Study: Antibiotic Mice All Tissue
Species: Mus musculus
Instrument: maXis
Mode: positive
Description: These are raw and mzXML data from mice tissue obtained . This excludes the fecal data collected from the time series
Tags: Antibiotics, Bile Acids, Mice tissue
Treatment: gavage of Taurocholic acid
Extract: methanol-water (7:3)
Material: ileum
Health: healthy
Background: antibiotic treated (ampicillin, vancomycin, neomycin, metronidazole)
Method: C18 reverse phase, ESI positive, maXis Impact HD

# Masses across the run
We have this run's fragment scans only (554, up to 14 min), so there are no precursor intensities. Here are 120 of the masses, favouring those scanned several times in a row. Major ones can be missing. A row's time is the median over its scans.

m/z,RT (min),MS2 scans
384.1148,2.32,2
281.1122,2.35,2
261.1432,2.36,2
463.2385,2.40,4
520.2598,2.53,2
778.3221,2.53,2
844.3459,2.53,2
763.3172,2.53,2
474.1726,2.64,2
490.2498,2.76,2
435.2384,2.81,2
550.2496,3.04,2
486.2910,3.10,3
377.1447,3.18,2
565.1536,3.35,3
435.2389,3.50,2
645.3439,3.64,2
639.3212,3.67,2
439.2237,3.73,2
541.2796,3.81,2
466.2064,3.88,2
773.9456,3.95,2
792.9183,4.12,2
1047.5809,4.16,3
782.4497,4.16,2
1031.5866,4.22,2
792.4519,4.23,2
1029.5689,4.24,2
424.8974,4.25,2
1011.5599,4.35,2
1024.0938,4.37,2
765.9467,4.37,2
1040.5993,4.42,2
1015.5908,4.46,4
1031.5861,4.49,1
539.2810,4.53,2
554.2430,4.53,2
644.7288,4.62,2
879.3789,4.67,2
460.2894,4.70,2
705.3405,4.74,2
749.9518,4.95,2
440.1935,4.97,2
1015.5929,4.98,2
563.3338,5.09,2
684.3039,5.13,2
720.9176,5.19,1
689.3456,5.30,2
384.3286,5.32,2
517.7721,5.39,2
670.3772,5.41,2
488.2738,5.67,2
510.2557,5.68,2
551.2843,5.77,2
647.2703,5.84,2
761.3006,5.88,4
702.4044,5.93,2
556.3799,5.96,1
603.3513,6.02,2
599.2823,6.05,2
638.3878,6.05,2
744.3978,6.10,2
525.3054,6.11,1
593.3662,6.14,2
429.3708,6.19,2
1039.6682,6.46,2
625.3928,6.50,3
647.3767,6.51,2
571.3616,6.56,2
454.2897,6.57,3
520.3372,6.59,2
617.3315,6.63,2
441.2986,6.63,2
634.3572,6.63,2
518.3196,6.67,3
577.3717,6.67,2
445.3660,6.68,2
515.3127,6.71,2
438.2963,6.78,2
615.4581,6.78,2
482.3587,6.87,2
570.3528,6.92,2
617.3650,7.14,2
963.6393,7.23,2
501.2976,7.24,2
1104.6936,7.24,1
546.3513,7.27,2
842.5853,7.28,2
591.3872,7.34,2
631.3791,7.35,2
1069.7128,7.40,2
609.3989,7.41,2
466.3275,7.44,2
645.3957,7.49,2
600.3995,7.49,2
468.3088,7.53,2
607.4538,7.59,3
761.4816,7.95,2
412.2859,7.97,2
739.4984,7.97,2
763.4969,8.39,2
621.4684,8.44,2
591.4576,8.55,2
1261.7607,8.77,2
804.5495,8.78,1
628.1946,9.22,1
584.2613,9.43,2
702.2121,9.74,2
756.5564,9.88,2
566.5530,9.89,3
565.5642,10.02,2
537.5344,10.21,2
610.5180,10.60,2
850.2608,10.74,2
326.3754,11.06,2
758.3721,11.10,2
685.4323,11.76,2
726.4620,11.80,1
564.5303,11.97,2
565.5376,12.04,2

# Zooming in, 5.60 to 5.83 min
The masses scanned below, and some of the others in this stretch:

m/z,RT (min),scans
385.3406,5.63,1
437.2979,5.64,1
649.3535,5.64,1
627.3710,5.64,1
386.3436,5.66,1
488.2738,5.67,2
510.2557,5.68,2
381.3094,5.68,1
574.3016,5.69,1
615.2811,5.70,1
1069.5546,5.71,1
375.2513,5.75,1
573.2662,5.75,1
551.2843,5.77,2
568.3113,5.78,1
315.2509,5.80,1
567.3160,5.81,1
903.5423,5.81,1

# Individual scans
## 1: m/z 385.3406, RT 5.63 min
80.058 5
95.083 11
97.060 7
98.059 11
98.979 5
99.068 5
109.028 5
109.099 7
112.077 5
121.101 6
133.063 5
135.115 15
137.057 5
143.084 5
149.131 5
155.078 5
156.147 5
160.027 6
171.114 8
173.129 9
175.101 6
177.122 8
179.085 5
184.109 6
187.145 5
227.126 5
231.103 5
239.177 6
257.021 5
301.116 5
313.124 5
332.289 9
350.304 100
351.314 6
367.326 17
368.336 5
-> Best ion formula, uncertain: C22H45N2O3+.

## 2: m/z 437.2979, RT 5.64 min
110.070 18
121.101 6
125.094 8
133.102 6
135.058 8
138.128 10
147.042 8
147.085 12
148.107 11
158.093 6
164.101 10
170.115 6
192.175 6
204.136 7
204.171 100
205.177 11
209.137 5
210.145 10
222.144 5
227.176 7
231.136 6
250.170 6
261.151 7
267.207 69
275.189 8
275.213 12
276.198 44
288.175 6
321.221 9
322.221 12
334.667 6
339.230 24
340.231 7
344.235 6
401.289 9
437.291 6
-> Low-mass fragments fit 138.128 C9H16N+, 133.102 C10H13+, 121.101 C9H13+.

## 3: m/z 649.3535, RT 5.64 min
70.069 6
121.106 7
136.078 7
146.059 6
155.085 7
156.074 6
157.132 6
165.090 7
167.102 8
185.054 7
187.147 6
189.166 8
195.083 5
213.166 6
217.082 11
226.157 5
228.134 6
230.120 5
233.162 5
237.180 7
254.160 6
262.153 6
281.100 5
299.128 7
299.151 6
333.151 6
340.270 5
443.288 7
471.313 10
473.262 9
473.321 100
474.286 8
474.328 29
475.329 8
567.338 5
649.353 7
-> Best ion formula, uncertain: C33H54NaO11+. A better scan would help confirm this.

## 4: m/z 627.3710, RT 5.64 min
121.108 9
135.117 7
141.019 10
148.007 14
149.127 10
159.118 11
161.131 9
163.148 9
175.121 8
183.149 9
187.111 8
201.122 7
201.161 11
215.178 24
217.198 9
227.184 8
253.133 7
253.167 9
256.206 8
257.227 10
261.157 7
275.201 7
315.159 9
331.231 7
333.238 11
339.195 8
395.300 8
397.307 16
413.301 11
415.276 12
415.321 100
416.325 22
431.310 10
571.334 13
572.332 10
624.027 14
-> Ion C33H55O11+, likely [M+H]+ of C33H54O11; structure open. Likely class: Steroids and steroid derivatives.

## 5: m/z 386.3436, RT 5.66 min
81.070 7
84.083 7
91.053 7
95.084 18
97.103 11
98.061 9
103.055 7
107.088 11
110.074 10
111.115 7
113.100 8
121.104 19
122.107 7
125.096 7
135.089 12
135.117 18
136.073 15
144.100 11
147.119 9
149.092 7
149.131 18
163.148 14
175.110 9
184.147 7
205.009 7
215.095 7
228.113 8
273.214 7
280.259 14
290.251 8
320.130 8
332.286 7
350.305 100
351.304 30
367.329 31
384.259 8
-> Best ion formula, uncertain: C22H45N2O3+. What was isolated is the M+1 isotope of that ion.

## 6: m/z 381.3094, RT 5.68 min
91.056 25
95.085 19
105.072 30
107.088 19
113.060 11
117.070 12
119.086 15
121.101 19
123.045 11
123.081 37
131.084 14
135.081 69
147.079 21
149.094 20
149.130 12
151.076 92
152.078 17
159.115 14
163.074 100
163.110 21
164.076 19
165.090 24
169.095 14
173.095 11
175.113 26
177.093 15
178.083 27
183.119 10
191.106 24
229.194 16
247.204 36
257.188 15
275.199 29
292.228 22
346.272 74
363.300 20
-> Losses from the precursor: H2O to 363.300, H2O + NH3 to 346.272. Low-mass fragments fit 151.076 C9H11O2+, 121.101 C9H13+, 119.086 C9H11+, 117.070 C9H9+, 95.085 C7H11+.

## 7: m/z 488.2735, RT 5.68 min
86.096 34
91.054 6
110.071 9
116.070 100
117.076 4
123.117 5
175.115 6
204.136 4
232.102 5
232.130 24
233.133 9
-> Best ion formula, uncertain: C26H38N3O6+. Likely class: Carboxylic acids and derivatives. A better scan would help confirm this.

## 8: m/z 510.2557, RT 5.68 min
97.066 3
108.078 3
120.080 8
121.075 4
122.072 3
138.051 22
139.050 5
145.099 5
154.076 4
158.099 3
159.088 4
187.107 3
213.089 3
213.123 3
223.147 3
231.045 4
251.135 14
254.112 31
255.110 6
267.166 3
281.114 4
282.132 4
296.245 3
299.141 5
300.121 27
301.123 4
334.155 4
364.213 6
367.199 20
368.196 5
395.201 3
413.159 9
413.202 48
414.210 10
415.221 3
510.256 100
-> Best ion formula, uncertain: C26H37N3NaO6+. This ion alone may not settle the call.

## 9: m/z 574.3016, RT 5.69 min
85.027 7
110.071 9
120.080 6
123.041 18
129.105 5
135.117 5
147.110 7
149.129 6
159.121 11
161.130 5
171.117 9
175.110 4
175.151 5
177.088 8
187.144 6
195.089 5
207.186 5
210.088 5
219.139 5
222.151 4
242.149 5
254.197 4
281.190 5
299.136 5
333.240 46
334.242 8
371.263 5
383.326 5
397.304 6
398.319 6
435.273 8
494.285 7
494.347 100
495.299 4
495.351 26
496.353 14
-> Ion C28H48NO9S+, likely [M+H]+ of C28H47NO9S; structure open. A better scan would help confirm this.
Candidates for C28H47NO9S [M+H]+, with the chance of each:
  17% C[N+](C)(C)CC(CC(=O)[O-])OC(=O)CCCCCCCCCCCCCCc1cc(O)cc(OS(=O)(=O)O)c1 (in silico)
  83% none of these

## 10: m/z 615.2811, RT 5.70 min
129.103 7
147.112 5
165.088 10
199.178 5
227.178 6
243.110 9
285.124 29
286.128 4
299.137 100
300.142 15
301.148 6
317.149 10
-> Best ion formula, uncertain: C34H39N4O7+.

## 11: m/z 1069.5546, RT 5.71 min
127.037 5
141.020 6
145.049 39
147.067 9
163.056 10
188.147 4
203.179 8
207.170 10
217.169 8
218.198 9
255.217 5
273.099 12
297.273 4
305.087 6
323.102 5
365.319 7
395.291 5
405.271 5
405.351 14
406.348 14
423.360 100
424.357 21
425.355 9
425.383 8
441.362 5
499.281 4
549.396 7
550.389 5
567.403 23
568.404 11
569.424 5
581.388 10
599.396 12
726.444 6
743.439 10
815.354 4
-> [M+H]+ of C54H84O21; probably Soyasaponin bg, CC1=C(O)C(=O)CC(OC2CC(C)(C)CC3C4=CCC5C6(C)CCC(OC7OC(C(=O)O)C(O)C(O)C7OC7OC(CO)C(O)C(O)C7OC7OC(C)C(O)C(O)C7O)C(C)(CO)C6CCC5(C)C4(C)CCC23C)O1 or a near isomer. Likely class: Prenol lipids.

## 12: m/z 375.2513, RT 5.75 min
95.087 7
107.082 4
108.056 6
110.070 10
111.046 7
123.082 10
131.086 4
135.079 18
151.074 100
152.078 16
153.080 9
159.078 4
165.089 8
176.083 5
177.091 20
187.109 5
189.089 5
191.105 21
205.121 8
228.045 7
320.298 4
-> Best ion formula, uncertain: C23H35O4+. A better scan would help confirm this. Much of the strong signal is not assigned to this ion.

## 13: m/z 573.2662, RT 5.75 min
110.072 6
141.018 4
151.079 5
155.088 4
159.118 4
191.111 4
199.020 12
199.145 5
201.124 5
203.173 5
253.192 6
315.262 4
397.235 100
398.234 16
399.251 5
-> Best ion formula, uncertain: C29H42NaO10+.

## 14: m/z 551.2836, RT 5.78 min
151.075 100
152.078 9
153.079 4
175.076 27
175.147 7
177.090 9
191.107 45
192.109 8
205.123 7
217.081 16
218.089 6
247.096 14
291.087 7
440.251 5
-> Best ion formula, uncertain: C29H43O10+. This ion alone may not settle the call.

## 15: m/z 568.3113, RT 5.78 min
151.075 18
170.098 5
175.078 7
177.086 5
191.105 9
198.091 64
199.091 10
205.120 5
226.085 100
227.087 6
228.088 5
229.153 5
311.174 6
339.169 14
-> Best ion formula, uncertain: C29H46NO10+. A better scan would help confirm this.

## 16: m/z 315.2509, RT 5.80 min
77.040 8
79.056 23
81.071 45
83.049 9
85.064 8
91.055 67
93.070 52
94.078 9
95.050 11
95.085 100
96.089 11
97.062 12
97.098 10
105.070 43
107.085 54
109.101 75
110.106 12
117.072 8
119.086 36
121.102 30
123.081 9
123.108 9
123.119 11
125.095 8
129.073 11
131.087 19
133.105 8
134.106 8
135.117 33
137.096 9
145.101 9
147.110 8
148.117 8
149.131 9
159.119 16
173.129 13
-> Ion C18H35O4+, likely [M+H]+ of C18H34O4; structure open.

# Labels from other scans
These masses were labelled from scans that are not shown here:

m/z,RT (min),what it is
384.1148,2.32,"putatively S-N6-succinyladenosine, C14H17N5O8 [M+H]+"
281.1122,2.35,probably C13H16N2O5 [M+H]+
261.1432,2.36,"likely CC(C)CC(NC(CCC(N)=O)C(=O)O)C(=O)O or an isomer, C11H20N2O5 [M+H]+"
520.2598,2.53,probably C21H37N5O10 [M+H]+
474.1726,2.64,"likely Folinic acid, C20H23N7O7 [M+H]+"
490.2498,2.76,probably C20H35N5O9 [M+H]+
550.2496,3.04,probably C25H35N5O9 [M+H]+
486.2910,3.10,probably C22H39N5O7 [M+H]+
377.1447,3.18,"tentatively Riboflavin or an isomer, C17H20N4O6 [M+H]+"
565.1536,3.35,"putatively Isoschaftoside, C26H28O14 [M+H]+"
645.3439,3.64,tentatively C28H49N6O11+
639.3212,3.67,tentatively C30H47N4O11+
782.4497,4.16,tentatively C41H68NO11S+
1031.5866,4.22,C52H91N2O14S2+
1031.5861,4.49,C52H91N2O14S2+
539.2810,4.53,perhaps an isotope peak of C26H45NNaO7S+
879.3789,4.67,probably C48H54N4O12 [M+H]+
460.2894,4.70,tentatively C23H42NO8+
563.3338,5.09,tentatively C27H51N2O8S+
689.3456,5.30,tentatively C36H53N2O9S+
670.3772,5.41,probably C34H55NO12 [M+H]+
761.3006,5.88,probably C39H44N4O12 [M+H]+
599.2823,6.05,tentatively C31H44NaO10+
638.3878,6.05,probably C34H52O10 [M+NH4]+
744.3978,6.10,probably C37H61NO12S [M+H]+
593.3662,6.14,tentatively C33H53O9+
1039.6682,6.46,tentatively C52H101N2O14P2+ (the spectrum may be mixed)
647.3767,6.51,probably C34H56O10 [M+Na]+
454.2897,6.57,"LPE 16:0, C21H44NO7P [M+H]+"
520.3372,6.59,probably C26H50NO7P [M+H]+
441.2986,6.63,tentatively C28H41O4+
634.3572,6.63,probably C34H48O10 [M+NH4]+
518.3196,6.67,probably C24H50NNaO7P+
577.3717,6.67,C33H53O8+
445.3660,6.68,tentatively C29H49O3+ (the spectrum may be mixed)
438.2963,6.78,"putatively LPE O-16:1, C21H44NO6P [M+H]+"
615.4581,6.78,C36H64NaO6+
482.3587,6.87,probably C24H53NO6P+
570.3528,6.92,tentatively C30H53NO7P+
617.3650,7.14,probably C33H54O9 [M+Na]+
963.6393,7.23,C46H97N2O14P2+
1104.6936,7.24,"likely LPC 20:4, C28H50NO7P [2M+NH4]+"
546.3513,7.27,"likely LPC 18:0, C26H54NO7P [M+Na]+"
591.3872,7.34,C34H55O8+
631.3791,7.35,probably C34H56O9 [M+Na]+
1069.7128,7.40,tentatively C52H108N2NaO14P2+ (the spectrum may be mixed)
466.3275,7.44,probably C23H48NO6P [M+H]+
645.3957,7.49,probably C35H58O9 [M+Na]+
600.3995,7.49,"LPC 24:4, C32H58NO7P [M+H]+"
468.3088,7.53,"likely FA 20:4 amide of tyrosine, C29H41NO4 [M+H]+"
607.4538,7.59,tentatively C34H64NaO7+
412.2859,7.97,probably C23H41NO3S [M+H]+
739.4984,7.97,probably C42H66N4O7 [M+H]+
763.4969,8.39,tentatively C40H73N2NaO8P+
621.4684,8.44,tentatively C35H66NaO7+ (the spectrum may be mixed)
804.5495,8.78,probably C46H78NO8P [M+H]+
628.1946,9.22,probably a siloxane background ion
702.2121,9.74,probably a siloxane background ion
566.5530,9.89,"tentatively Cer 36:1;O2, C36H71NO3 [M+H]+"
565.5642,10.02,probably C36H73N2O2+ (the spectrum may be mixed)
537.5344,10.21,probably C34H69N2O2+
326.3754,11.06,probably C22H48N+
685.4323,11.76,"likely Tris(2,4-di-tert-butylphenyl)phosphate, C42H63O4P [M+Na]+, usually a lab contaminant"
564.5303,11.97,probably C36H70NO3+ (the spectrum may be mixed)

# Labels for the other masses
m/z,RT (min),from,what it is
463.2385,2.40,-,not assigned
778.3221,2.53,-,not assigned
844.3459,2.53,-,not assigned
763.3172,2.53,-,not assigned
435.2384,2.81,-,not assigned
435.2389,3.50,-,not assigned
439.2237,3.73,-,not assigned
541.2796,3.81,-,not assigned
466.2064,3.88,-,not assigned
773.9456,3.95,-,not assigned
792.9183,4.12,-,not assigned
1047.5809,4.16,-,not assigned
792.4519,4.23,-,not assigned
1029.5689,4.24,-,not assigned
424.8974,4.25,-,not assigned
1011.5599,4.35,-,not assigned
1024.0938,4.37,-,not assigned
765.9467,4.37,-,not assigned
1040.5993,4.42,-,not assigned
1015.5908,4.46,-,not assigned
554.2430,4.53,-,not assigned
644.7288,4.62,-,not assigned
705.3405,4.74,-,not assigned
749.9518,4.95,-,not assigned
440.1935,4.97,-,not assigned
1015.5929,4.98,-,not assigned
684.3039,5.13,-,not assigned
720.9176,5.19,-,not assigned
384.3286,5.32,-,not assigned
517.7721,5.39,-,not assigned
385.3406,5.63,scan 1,tentatively C22H45N2O3+
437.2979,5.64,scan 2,not assigned
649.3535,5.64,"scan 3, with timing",probably [M+Na]+ of the molecule that gives 627.3710 (C33H54O11)
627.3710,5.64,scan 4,probably C33H54O11 [M+H]+
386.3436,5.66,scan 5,perhaps an isotope peak of C22H45N2O3+
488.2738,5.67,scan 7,tentatively C26H38N3O6+
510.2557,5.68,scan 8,tentatively C26H37N3NaO6+
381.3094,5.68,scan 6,not assigned
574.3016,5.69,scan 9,probably C28H47NO9S [M+H]+
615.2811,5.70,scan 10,tentatively C34H39N4O7+
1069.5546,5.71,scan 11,"likely Soyasaponin bg or an isomer, C54H84O21 [M+H]+"
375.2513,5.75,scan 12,tentatively C23H35O4+ (the spectrum may be mixed)
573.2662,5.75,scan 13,tentatively C29H42NaO10+
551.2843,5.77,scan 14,tentatively C29H43O10+
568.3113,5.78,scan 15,tentatively C29H46NO10+
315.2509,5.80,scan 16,probably C18H34O4 [M+H]+
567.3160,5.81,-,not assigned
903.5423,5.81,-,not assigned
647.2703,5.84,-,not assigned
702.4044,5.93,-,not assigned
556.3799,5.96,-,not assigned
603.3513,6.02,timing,probably [M+H-H2O]+ of the molecule that gives 638.3878 (C34H52O10)
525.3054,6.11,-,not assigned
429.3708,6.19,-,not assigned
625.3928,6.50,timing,probably [M+H]+ of the molecule that gives 647.3767 (C34H56O10)
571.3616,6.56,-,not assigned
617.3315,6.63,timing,probably [M+H]+ of the molecule that gives 634.3572 (C34H48O10)
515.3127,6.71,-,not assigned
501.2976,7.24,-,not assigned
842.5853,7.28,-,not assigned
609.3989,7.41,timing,probably [M+H]+ of the molecule that gives 631.3791 (C34H56O9)
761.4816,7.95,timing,probably [M+Na]+ of the molecule that gives 739.4984 (C42H66N4O7)
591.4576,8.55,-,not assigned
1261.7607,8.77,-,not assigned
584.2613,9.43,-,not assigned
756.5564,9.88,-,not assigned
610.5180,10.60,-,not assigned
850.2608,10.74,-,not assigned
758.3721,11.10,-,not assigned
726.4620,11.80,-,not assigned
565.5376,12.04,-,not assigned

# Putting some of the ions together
- At 5.64 min, 2 masses probably come from one molecule, C33H54O11: 627.3710 [M+H]+ and 649.3535 [M+Na]+.
- At 6.05 min, 2 masses probably come from one molecule, C34H52O10: 638.3878 [M+NH4]+ and 603.3513 [M+H-H2O]+.
- At 6.51 min, 2 masses probably come from one molecule, C34H56O10: 647.3767 [M+Na]+ and 625.3928 [M+H]+.
- At 6.63 min, 2 masses probably come from one molecule, C34H48O10: 634.3572 [M+NH4]+ and 617.3315 [M+H]+.
- At 7.35 min, 2 masses probably come from one molecule, C34H56O9: 631.3791 [M+Na]+ and 609.3989 [M+H]+.
- At 7.97 min, 2 masses probably come from one molecule, C42H66N4O7: 739.4984 [M+H]+ and 761.4816 [M+Na]+.